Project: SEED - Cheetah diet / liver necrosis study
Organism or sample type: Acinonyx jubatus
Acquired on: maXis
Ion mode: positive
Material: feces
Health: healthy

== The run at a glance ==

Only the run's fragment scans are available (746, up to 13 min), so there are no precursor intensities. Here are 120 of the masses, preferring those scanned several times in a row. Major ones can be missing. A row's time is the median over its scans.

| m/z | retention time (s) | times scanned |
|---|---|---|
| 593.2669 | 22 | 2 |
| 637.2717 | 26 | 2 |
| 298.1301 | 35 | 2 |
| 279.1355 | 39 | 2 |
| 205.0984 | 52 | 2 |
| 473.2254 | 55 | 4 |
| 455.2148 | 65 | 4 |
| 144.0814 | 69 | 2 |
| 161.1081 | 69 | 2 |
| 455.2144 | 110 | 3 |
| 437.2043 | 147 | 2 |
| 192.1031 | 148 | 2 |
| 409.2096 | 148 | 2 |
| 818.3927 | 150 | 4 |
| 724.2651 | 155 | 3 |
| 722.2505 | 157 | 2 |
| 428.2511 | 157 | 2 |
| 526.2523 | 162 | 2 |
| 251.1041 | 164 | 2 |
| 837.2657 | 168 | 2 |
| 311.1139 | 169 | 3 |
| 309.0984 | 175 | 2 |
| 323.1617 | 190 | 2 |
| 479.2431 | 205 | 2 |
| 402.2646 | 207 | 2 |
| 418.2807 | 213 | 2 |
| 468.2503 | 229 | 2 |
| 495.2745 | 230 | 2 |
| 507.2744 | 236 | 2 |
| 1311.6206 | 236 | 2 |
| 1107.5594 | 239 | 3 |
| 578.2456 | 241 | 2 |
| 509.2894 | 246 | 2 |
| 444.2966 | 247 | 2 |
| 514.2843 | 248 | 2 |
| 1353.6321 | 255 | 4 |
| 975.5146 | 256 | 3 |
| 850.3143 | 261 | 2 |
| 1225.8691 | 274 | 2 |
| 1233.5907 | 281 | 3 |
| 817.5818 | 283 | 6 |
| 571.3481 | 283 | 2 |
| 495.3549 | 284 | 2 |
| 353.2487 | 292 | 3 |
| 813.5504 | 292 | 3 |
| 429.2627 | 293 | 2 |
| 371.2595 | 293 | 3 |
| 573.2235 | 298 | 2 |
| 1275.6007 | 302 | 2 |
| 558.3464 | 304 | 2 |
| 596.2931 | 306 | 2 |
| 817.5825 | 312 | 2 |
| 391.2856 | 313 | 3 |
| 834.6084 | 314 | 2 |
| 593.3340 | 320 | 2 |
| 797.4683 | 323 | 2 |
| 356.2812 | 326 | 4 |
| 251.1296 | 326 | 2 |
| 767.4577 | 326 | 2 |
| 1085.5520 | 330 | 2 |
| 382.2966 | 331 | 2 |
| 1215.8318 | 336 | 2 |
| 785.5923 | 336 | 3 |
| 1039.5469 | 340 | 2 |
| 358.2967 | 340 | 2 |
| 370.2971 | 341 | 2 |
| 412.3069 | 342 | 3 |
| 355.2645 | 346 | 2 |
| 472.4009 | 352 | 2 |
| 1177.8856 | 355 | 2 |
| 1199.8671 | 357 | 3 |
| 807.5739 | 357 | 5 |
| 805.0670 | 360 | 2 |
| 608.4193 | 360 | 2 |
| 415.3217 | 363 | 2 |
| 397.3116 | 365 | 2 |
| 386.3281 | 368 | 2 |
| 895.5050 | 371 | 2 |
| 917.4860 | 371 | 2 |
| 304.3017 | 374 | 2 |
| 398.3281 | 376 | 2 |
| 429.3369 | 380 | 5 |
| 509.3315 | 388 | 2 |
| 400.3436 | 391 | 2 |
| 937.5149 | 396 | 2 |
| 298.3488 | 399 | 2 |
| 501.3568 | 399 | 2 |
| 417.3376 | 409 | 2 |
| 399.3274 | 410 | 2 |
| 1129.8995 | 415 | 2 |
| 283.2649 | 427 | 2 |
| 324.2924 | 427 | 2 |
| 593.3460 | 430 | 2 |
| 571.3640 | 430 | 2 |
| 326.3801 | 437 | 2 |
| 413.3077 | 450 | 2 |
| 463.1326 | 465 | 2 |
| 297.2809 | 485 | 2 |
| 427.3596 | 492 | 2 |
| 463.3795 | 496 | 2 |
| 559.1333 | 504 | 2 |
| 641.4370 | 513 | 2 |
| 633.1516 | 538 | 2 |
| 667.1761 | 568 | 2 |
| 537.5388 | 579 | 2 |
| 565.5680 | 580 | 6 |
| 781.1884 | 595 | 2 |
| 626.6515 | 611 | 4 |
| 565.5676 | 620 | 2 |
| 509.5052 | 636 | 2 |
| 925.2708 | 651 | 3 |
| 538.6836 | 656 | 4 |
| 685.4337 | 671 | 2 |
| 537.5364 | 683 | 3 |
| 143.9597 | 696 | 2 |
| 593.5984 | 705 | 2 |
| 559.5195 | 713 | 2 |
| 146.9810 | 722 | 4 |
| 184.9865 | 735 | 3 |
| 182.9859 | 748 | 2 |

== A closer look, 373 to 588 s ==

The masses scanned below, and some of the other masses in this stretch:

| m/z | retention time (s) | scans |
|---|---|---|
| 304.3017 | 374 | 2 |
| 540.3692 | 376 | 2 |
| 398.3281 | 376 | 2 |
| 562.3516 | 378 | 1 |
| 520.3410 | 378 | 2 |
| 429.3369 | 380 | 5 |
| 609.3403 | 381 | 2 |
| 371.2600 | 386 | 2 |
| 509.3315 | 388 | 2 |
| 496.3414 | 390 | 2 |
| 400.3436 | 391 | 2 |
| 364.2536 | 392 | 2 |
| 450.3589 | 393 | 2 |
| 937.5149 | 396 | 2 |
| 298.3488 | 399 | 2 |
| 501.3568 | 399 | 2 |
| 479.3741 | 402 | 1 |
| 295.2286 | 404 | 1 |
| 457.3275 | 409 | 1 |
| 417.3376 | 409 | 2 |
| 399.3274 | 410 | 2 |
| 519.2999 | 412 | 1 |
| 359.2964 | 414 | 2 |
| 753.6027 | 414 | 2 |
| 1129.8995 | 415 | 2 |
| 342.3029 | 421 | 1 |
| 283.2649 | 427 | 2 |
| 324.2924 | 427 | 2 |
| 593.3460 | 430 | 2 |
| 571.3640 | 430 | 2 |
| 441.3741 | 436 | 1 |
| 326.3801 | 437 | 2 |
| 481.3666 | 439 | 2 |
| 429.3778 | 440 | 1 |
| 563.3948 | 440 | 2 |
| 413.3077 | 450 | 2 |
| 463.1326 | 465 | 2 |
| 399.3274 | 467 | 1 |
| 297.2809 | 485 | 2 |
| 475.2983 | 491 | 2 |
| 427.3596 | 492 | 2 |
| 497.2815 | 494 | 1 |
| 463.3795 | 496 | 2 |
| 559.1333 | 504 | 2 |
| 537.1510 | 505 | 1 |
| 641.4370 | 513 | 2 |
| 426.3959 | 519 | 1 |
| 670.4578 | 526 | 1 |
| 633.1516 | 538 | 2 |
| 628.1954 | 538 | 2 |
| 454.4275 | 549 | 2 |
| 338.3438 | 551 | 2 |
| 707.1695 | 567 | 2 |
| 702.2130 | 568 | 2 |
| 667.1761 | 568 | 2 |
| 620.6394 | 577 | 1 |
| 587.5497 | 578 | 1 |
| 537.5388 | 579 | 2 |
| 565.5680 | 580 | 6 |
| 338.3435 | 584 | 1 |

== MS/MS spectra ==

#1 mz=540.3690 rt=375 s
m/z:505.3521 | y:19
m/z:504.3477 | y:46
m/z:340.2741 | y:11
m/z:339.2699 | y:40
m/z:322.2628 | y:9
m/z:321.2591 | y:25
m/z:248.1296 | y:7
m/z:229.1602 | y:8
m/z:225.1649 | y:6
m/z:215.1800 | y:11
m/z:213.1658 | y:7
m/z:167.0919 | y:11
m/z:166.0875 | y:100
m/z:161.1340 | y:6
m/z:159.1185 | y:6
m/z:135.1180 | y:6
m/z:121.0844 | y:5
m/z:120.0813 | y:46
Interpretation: [M+H]+ of C33H49NO5, probably Phe-DCA, CC(CCC(=O)NC(Cc1ccccc1)C(=O)O)C1CCC2C3CCC4CC(O)CCC4(C)C3CC(O)C12C. Confidence 0.73.
Chance of each structure for C33H49NO5 [M+H]+:
Phe-DCA, CC(CCC(=O)NC(Cc1ccccc1)C(=O)O)C1CCC2C3CCC4CC(O)CCC4(C)C3CC(O)C12C, p=0.73
Phenylalanine conjugated chenodeoxycholic acid, CC(CCC(=O)NC(Cc1ccccc1)C(=O)O)C1CCC2C3C(O)CC4CC(O)CCC4(C)C3CCC12C, p=0.04
other, p=0.23
Peak formulas, by exact mass:
504.3477 = C33H46NO3+ (loss of 2 H2O)
339.2699 = C24H35O+
321.2591 = C24H33+
248.1296 = C14H18NO3+
229.1602 = C16H21O+
225.1649 = C17H21+
215.1800 = C16H23+
213.1658 = C16H21+
166.0875 = C9H12NO2+
161.1340 = C12H17+
159.1185 = C12H15+
135.1180 = C10H15+
120.0813 = C8H10N+ phenylalanine immonium

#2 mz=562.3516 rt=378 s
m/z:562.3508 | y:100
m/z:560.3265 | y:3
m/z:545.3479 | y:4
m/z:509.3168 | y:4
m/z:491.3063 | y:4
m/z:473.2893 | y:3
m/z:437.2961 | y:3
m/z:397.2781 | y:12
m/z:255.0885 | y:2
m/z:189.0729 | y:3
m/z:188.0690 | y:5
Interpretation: Elutes with scan 1, and together they fit one molecule, C33H49NO5, as [M+H]+ there and [M+Na]+ here. [M+Na]+ of C33H49NO5; a weak lead is Phe-DCA, CC(CCC(=O)NC(Cc1ccccc1)C(=O)O)C1CCC2C3CCC4CC(O)CCC4(C)C3CC(O)C12C or something close to it. Confidence 0.61.
Chance of each structure for C33H49NO5 [M+Na]+:
Phe-DCA, CC(CCC(=O)NC(Cc1ccccc1)C(=O)O)C1CCC2C3CCC4CC(O)CCC4(C)C3CC(O)C12C, p=0.43
Phenylalanine conjugated chenodeoxycholic acid, CC(CCC(=O)NC(Cc1ccccc1)C(=O)O)C1CCC2C3C(O)CC4CC(O)CCC4(C)C3CCC12C, p=0.04
other, p=0.53
Peak formulas, by exact mass:
562.3508 = C33H49NNaO5+ precursor
397.2781 = C26H37O3+
189.0729 = C6H14NaO5+
188.0690 = C9H11NNaO2+

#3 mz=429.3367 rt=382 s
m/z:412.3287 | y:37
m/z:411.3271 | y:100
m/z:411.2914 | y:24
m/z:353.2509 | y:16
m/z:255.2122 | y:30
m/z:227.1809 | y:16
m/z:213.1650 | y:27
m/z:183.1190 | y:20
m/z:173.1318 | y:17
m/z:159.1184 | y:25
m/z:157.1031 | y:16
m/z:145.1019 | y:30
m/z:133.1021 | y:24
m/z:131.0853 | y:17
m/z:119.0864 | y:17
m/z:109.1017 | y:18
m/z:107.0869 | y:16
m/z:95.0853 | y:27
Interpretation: [M+H-2H2O]+ of C28H48O5; a weak lead is CC(CCCC(C)C1CCC2C3C(O)CC4CC(O)CCC4(C)C3CC(O)C12C)CC(=O)O or something close to it. Confidence 0.51.
Peak formulas, by exact mass:
411.3271 = C28H43O2+ (loss of H2O)
255.2122 = C19H27+
227.1809 = C17H23+
213.1650 = C16H21+
183.1190 = C14H15+
173.1318 = C13H17+
159.1184 = C12H15+
157.1031 = C12H13+
145.1019 = C11H13+
133.1021 = C10H13+
131.0853 = C10H11+
119.0864 = C9H11+
109.1017 = C8H13+
107.0869 = C8H11+
95.0853 = C7H11+

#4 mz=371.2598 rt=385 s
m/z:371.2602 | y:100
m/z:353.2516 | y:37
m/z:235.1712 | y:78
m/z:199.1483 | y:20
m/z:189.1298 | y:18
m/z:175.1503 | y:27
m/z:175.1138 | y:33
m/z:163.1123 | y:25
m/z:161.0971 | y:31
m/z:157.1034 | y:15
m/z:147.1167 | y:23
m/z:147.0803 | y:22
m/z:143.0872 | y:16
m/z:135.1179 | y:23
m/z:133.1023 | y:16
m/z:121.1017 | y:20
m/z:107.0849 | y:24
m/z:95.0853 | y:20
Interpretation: [M+H]+ of C24H34O3, probably 3-oxochola-4,6-dien-24-oate, CC(CCC(=O)O)C1CCC2C3C=CC4=CC(=O)CCC4(C)C3CCC12C. Confidence 0.83.
Chance of each structure for C24H34O3 [M+H]+:
3-oxochola-4,6-dien-24-oate, CC(CCC(=O)O)C1CCC2C3C=CC4=CC(=O)CCC4(C)C3CCC12C, p=0.83
C=CCC1CC2=CC(=O)CCC2(C)C2CCC3(C)C(CC(=O)O)CCC3C12, p=0.03
other, p=0.14
Peak formulas, by exact mass:
371.2602 = C24H35O3+ precursor
353.2516 = C24H33O2+ (loss of H2O)
235.1712 = C15H23O2+
199.1483 = C15H19+
189.1298 = C13H17O+
175.1503 = C13H19+
175.1138 = C12H15O+
163.1123 = C11H15O+
161.0971 = C11H13O+
147.1167 = C11H15+
147.0803 = C10H11O+
143.0872 = C11H11+
135.1179 = C10H15+
133.1023 = C10H13+
121.1017 = C9H13+
107.0849 = C8H11+
95.0853 = C7H11+

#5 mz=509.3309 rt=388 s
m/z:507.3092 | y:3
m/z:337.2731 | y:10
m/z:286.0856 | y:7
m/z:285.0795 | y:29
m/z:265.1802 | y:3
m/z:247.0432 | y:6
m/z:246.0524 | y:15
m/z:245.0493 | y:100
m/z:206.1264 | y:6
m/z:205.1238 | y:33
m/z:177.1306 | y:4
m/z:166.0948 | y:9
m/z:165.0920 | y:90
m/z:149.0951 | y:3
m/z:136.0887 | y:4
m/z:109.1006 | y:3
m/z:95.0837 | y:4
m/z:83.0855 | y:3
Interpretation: Ion C29H49O5S+, likely [M+H]+ of C29H48O5S; structure open. Confidence 0.87.
Chance of each structure for C29H48O5S [M+H]+:
Cc1c(C)c2c(c(C)c1OS(=O)(=O)O)CCC(C)(C=CCC(C)CCCC(C)CCCC(C)C)O2 (in silico), p=0.10
other, p=0.90
Peak formulas, by exact mass:
337.2731 = C21H37O3+
285.0795 = C13H17O5S+
247.0432 = C13H11O3S+
245.0493 = C10H13O5S+
205.1238 = C13H17O2+
177.1306 = C9H21OS+
165.0920 = C10H13O2+

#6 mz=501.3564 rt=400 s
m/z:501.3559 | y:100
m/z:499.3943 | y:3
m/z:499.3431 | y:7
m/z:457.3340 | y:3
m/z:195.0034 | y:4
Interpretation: The ion is C29H50NaO5+. This ion alone may not settle the call.

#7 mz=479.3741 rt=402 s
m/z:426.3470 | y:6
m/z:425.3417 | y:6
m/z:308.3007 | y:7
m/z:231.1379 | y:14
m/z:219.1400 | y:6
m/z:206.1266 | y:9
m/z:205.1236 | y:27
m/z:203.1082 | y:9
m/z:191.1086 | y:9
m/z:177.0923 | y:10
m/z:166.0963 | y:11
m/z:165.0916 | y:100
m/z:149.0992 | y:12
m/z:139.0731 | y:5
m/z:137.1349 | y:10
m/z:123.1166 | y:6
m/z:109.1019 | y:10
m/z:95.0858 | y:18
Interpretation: [M+H]+ of C29H50O5; a weak lead is Cc1c(C)c2c(c(C)c1O)CCC(C)(CCCC(C)CCCC(C)(O)CCC(O)C(C)(C)O)O2 or something close to it. Confidence 0.50.
Chance of each structure for C29H50O5 [M+H]+:
Cc1c(C)c2c(c(C)c1O)CCC(C)(CCCC(C)CCCC(C)(O)CCC(O)C(C)(C)O)O2, p=0.05
CCC(O)C(O)CCC(C)(O)CCCC(C)CCCC1(C)CCc2c(C)c(O)c(C)c(C)c2O1, p=0.05
Cc1c(C)c2c(c(C)c1O)CCC(C)(CCCC(CO)CCCC(CO)CCCC(C)CO)O2, p=0.04
other, p=0.86
Peak formulas, by exact mass:
425.3417 = C29H45O2+ (loss of 3 H2O)
231.1379 = C15H19O2+
219.1400 = C14H19O2+
205.1236 = C13H17O2+
203.1082 = C13H15O2+
191.1086 = C12H15O2+
177.0923 = C11H13O2+
165.0916 = C10H13O2+
123.1166 = C9H15+
109.1019 = C8H13+
95.0858 = C7H11+

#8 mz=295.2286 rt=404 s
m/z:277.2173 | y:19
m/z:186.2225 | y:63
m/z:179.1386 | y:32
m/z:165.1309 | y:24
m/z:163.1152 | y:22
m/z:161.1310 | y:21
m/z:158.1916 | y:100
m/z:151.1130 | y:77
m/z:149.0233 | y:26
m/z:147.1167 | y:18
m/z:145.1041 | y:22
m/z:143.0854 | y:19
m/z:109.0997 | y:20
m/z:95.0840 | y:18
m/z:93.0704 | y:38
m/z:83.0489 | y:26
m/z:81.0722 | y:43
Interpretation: The ion is C18H31O3+. This scan alone may not settle the call. Much of the strong signal is not assigned to this ion.

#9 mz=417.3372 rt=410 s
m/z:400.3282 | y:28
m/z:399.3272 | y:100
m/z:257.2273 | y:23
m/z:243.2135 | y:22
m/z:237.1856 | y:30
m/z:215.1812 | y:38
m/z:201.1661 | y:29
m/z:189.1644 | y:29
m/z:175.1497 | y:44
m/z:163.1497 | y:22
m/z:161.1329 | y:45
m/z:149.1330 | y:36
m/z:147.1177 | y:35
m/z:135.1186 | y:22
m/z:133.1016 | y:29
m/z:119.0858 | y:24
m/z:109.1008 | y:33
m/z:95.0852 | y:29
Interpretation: The ion is C27H45O3+. Confidence 1.00.
Peak formulas, by exact mass:
399.3272 = C27H43O2+ (loss of H2O)
257.2273 = C19H29+
243.2135 = C18H27+
237.1856 = C15H25O2+
215.1812 = C16H23+
201.1661 = C15H21+
189.1644 = C14H21+
175.1497 = C13H19+
163.1497 = C12H19+
161.1329 = C12H17+
149.1330 = C11H17+
147.1177 = C11H15+
135.1186 = C10H15+
133.1016 = C10H13+
119.0858 = C9H11+
109.1008 = C8H13+
95.0852 = C7H11+

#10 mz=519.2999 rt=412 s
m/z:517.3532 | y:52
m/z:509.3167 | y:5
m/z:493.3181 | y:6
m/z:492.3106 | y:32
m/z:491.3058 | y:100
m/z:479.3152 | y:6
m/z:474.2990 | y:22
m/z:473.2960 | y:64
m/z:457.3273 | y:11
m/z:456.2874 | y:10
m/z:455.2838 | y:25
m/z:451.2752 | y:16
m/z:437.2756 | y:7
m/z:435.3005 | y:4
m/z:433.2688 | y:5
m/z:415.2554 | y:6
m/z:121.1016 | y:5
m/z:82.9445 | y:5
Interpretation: Mass differences fit CO to 491.3058, CH2O2 to 473.2960, CH2O2 + H2O to 455.2838. Fragments with one fitting formula: 121.1016 C9H13+.

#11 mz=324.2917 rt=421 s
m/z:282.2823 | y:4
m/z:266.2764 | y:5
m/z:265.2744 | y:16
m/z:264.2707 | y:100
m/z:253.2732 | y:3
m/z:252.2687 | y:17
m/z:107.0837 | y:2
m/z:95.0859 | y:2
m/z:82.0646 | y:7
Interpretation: Probably Cer 20:1;O2, C20H39NO3, as [M+H-H2O]+. Confidence 0.74.
Peak formulas, by exact mass:
264.2707 = C18H34N+ (loss of C2H4O2)
252.2687 = C17H34N+ (loss of C3H4O2)
82.0646 = C5H8N+

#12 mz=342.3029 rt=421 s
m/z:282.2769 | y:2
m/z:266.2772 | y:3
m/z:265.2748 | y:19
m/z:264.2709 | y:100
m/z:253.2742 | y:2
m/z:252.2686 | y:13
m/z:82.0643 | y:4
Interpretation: Probably Cer 20:1;O2, C20H39NO3, as [M+H]+. Confidence 0.79.
Peak formulas, by exact mass:
264.2709 = C18H34N+ (loss of C2H6O3)
252.2686 = C17H34N+ (loss of C3H6O3)

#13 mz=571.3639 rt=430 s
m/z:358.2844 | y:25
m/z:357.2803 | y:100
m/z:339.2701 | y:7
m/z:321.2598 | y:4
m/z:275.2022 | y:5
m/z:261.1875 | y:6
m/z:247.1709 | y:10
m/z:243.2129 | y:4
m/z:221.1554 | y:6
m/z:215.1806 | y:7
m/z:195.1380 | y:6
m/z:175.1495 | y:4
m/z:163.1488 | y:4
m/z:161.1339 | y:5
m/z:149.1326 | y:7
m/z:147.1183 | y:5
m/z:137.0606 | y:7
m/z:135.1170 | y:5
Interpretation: Best ion formula, uncertain: C34H51O7+. Confidence 0.67.
Peak formulas, by exact mass:
357.2803 = C24H37O2+
339.2701 = C24H35O+
321.2598 = C24H33+
275.2022 = C18H27O2+
261.1875 = C17H25O2+
247.1709 = C16H23O2+
243.2129 = C18H27+
221.1554 = C14H21O2+
215.1806 = C16H23+
195.1380 = C12H19O2+
161.1339 = C12H17+
149.1326 = C11H17+
147.1183 = C11H15+
137.0606 = C8H9O2+
135.1170 = C10H15+

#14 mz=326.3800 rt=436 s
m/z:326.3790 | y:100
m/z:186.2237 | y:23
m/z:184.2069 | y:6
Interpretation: [M]+ of C22H48N; probably Didecyl-dimethylammonium, CCCCCCCCCC[N+](C)(C)CCCCCCCCCC or a near isomer. Confidence 0.71. Likely class: Organonitrogen compounds. This scan alone may not settle the call.
Peak formulas, by exact mass:
326.3790 = C22H48N+ precursor
186.2237 = C12H28N+
184.2069 = C12H26N+

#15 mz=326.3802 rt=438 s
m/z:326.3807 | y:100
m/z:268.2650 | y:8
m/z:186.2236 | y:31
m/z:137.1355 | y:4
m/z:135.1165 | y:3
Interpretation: [M]+ of C22H48N; probably Didecyl-dimethylammonium, CCCCCCCCCC[N+](C)(C)CCCCCCCCCC or a near isomer. Confidence 0.77. Likely class: Organonitrogen compounds.
Peak formulas, by exact mass:
326.3807 = C22H48N+ precursor
186.2236 = C12H28N+

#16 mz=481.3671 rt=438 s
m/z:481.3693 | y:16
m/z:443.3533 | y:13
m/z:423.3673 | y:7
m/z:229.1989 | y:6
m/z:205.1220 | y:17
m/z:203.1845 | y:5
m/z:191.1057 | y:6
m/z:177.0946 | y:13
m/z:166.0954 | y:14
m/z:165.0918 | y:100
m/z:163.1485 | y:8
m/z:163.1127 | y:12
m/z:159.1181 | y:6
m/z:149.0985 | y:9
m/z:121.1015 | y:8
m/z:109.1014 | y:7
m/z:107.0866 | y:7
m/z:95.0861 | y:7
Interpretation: Fragments with one fitting formula: 159.1181 C12H15+, 107.0866 C8H11+, 95.0861 C7H11+.

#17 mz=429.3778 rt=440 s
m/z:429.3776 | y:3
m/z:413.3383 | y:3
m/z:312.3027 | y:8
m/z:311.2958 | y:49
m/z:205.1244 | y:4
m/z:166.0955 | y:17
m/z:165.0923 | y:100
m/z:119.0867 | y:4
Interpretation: Best ion formula, uncertain: C29H49O2+. This scan alone may not settle the call. Confidence 0.82.
Chance of each structure for C29H48O2 [M+H]+:
Cc1c(C)c2c(c(C)c1O)CCC(C)(C=CCC(C)CCCC(C)CCCC(C)C)O2, p=0.14
Cc1c(C)c2c(c(C)c1O)CCC(C)(CCCC(C)CCCC(C)CCC1CC1C)O2, p=0.04
C=C(C)C(CCC(C)CCCC(C)C)CCC1(C)CCc2c(C)c(O)c(C)c(C)c2O1, p=0.03
other, p=0.79
Peak formulas, by exact mass:
429.3776 = C29H49O2+ precursor
311.2958 = C20H39O2+
205.1244 = C13H17O2+
165.0923 = C10H13O2+

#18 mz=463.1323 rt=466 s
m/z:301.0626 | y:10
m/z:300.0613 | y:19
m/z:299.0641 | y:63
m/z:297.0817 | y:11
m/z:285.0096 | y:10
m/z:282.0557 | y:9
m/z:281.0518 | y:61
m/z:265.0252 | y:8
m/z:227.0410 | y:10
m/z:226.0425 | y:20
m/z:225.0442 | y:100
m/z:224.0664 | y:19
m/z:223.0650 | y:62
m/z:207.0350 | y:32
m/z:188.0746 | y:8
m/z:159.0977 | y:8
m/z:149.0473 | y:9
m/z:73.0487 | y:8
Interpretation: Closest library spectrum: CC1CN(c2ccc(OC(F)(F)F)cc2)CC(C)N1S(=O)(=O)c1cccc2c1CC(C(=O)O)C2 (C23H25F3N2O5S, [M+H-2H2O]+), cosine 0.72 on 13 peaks; too weak to name it.

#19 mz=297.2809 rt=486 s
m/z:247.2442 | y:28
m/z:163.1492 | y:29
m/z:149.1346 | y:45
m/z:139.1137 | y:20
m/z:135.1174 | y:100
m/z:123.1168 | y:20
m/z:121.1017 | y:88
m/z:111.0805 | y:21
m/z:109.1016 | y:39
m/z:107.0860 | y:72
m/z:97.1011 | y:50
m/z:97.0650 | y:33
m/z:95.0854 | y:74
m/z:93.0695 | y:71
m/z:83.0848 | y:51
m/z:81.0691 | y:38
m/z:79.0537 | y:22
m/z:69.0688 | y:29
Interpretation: Ion C19H37O2+, likely [M+H]+ of C19H36O2; structure open. Confidence 0.83. Likely class: Fatty Acyls.
Peak formulas, by exact mass:
247.2442 = C18H31+
163.1492 = C12H19+
149.1346 = C11H17+
139.1137 = C9H15O+
135.1174 = C10H15+
123.1168 = C9H15+
121.1017 = C9H13+
111.0805 = C7H11O+
109.1016 = C8H13+
107.0860 = C8H11+
97.1011 = C7H13+
97.0650 = C6H9O+
95.0854 = C7H11+
93.0695 = C7H9+
83.0848 = C6H11+
81.0691 = C6H9+
79.0537 = C6H7+
69.0688 = C5H9+

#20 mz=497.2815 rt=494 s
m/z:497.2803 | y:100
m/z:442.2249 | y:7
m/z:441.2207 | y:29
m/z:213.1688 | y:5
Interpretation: Tentatively bis(2,4-ditert-butylphenyl) hydrogen phosphate, CC(C)(C)c1ccc(OP(=O)(O)Oc2ccc(C(C)(C)C)cc2C(C)(C)C)c(C(C)(C)C)c1 (C28H43O4P, [M+Na]+). Confidence 0.54. Likely class: Organic phosphoric acids and derivatives. This ion alone may not settle the call.
Peak formulas, by exact mass:
497.2803 = C28H43NaO4P+ precursor
441.2207 = C24H35NaO4P+ (loss of C4H8)

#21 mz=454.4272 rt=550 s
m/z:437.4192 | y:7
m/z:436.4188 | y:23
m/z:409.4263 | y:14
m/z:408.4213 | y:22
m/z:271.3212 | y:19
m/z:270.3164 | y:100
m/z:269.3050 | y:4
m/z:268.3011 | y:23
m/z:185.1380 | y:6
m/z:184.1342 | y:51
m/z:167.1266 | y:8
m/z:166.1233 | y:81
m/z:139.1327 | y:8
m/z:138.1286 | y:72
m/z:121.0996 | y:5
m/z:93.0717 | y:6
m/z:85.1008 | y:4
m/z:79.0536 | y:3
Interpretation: [M+H]+ of C28H55NO3; a weak lead is 10-(octadecylamino)-10-oxodecanoic acid, CCCCCCCCCCCCCCCCCCNC(=O)CCCCCCCCC(=O)O or something close to it. Confidence 0.69.
Peak formulas, by exact mass:
436.4188 = C28H54NO2+ (loss of H2O)
408.4213 = C27H54NO+ (loss of CH2O2)
270.3164 = C18H40N+
268.3011 = C18H38N+
184.1342 = C10H18NO2+
166.1233 = C10H16NO+
138.1286 = C9H16N+
93.0717 = C7H9+
85.1008 = C6H13+

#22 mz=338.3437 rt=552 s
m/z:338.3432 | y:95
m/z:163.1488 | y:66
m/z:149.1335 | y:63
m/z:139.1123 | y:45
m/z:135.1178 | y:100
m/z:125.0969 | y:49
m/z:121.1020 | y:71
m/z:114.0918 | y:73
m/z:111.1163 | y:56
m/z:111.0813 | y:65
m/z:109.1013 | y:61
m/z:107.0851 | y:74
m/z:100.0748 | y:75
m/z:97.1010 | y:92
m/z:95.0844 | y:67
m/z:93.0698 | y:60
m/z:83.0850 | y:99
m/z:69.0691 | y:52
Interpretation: Ion C22H44NO+, likely [M+H]+ of C22H43NO; structure open. Confidence 0.96.
Peak formulas, by exact mass:
338.3432 = C22H44NO+ precursor
163.1488 = C12H19+
149.1335 = C11H17+
139.1123 = C9H15O+
135.1178 = C10H15+
125.0969 = C8H13O+
121.1020 = C9H13+
114.0918 = C6H12NO+
111.1163 = C8H15+
111.0813 = C7H11O+
109.1013 = C8H13+
107.0851 = C8H11+
100.0748 = C5H10NO+
97.1010 = C7H13+
93.0698 = C7H9+
83.0850 = C6H11+
69.0691 = C5H9+

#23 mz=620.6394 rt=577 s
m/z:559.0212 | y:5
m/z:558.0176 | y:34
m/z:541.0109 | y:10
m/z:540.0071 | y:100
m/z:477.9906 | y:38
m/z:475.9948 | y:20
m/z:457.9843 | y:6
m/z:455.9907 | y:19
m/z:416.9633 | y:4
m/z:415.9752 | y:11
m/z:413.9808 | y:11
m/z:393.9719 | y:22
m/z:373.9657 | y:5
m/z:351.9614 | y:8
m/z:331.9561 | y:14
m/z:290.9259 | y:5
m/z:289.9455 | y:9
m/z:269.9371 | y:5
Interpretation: Likely inorganic or metal-containing ion. Confidence 0.80.

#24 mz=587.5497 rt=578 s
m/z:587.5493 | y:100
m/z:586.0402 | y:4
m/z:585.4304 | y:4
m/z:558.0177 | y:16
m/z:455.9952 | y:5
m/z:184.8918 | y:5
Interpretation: The ion is C36H72N2NaO2+. This ion alone may not settle the call.

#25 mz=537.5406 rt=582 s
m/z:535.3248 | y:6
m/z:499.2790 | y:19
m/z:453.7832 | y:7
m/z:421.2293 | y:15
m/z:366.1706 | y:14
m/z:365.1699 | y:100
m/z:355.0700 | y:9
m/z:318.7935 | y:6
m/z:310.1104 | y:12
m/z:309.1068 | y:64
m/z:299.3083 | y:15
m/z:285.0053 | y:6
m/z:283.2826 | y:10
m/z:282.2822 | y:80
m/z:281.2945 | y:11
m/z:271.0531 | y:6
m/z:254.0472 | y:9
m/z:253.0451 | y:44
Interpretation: The ion is C34H69N2O2+. Much of the strong signal is not assigned to this ion.

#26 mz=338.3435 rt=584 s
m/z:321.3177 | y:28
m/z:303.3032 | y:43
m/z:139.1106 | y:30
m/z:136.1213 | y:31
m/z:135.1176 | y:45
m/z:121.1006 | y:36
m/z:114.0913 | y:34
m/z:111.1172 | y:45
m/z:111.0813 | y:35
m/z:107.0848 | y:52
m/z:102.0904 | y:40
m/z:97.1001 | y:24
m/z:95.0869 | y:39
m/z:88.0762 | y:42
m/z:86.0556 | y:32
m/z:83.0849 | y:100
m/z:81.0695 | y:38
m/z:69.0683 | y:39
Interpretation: Tentatively the lipid FA 22:1 amide (C22H43NO, [M+H]+). Confidence 0.53.
Peak formulas, by exact mass:
321.3177 = C22H41O+ (loss of NH3)
303.3032 = C22H39+ (loss of H2O + NH3)
135.1176 = C10H15+
121.1006 = C9H13+
114.0913 = C6H12NO+
111.1172 = C8H15+
111.0813 = C7H11O+
107.0848 = C8H11+
102.0904 = C5H12NO+
95.0869 = C7H11+
88.0762 = C4H10NO+
83.0849 = C6H11+
81.0695 = C6H9+

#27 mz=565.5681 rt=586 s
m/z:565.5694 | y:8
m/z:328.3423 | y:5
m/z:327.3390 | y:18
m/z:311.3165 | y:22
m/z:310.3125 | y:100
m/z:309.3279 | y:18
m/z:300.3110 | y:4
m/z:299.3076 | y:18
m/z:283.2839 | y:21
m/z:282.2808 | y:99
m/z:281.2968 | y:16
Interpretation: [M+H]+ of C36H72N2O2; probably N-[2-(hexadecanoylamino)ethyl]octadecanamide, CCCCCCCCCCCCCCCCCC(=O)NCCNC(=O)CCCCCCCCCCCCCCC or a near isomer. Confidence 0.73.
Peak formulas, by exact mass:
565.5694 = C36H73N2O2+ precursor
327.3390 = C20H43N2O+
310.3125 = C20H40NO+
309.3279 = C20H41N2+
299.3076 = C18H39N2O+
282.2808 = C18H36NO+
281.2968 = C18H37N2+

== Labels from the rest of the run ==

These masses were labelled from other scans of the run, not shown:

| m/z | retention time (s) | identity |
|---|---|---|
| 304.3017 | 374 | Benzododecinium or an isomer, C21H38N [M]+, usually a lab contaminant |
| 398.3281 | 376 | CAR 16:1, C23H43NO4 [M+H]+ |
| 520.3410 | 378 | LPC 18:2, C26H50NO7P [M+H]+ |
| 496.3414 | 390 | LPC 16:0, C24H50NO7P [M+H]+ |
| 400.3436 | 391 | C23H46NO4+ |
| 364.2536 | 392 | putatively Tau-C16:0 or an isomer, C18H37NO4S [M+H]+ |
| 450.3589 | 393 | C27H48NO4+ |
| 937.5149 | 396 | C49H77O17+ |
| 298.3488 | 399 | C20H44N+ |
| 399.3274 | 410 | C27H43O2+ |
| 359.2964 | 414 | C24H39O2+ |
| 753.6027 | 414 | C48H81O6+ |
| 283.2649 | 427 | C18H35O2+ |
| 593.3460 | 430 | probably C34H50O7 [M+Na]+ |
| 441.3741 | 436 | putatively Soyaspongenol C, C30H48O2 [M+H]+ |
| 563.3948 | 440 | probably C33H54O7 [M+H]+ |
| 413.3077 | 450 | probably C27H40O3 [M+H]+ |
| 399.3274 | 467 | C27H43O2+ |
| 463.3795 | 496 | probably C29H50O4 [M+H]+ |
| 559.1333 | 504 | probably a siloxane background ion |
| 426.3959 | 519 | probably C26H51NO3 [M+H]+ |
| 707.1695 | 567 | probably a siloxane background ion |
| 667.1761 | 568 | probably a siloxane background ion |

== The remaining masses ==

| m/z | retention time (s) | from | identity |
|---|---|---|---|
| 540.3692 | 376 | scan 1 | likely Phe-DCA, C33H49NO5 [M+H]+ |
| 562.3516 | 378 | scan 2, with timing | probably [M+Na]+ of the molecule that gives 540.3692 (likely Phe-DCA) |
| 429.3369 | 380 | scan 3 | tentatively CC(CCCC(C)C1CCC2C3C(O)CC4CC(O)CCC4(C)C3CC(O)C12C)CC(=O)O or an isomer, C28H48O5 [M+H-2H2O]+ |
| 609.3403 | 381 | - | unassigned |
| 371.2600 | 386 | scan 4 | likely 3-oxochola-4,6-dien-24-oate, C24H34O3 [M+H]+ |
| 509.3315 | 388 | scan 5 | probably C29H48O5S [M+H]+ |
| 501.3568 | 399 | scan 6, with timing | probably [M+Na]+ of the molecule that gives 479.3741 (C29H50O5) |
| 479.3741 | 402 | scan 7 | tentatively Cc1c(C)c2c(c(C)c1O)CCC(C)(CCCC(C)CCCC(C)(O)CCC(O)C(C)(C)O)O2 or an isomer, C29H50O5 [M+H]+ |
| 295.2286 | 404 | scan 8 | probably C18H31O3+ (the spectrum may be mixed) |
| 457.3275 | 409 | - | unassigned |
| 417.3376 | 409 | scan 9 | C27H45O3+ |
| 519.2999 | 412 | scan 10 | unassigned |
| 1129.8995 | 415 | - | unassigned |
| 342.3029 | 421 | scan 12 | likely Cer 20:1;O2, C20H39NO3 [M+H]+ |
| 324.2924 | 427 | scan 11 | likely Cer 20:1;O2, C20H39NO3 [M+H-H2O]+ |
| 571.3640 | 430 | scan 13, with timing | probably [M+H]+ of the molecule that gives 593.3460 (C34H50O7) |
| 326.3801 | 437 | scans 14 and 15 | likely Didecyl-dimethylammonium or an isomer, C22H48N [M]+, usually a lab contaminant |
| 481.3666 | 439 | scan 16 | unassigned |
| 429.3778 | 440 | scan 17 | tentatively C29H49O2+ |
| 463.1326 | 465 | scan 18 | unassigned |
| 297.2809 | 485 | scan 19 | probably C19H36O2 [M+H]+ |
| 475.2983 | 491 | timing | probably [M+H]+ of the molecule that gives 497.2815 (C28H43O4P), usually a lab contaminant |
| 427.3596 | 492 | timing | probably [M+H-2H2O]+ of the molecule that gives 463.3795 (C29H50O4) |
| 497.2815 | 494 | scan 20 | tentatively bis(2,4-ditert-butylphenyl) hydrogen phosphate, C28H43O4P [M+Na]+, usually a lab contaminant |
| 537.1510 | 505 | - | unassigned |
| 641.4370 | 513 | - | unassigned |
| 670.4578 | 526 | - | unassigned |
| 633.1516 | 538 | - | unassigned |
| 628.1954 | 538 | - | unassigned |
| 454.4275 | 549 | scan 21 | tentatively 10-(octadecylamino)-10-oxodecanoic acid or an isomer, C28H55NO3 [M+H]+, usually a lab contaminant |
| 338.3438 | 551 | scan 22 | probably C22H43NO [M+H]+ |
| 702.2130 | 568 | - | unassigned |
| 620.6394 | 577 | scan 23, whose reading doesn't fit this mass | unassigned |
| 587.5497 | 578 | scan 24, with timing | probably [M+Na]+ of the molecule that gives 565.5680 (likely N-[2-(hexadecanoylamino)ethyl]octadecanamide or an isomer), usually a lab contaminant |
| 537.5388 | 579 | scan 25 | probably C34H69N2O2+ (the spectrum may be mixed) |
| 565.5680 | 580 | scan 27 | likely N-[2-(hexadecanoylamino)ethyl]octadecanamide or an isomer, C36H72N2O2 [M+H]+, usually a lab contaminant |
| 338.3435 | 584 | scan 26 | tentatively FA 22:1 amide, C22H43NO [M+H]+, usually a lab contaminant |

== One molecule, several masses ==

- At 376 s, 2 masses probably come from one molecule, likely Phe-DCA (C33H49NO5): 540.3692 [M+H]+ and 562.3516 [M+Na]+.
- At 402 s, 2 masses probably come from one molecule, tentatively Cc1c(C)c2c(c(C)c1O)CCC(C)(CCCC(C)CCCC(C)(O)CCC(O)C(C)(C)O)O2 or an isomer (C29H50O5): 479.3741 [M+H]+ and 501.3568 [M+Na]+.
- At 430 s, 2 masses probably come from one molecule, C34H50O7: 593.3460 [M+Na]+ and 571.3640 [M+H]+.
- At 494 s, 2 masses probably come from one molecule, tentatively bis(2,4-ditert-butylphenyl) hydrogen phosphate (C28H43O4P), usually a lab contaminant: 497.2815 [M+Na]+ and 475.2983 [M+H]+.
- At 496 s, 2 masses probably come from one molecule, C29H50O4: 463.3795 [M+H]+ and 427.3596 [M+H-2H2O]+.
- At 580 s, 2 masses probably come from one molecule, likely N-[2-(hexadecanoylamino)ethyl]octadecanamide or an isomer (C36H72N2O2), usually a lab contaminant: 565.5680 [M+H]+ and 587.5497 [M+Na]+.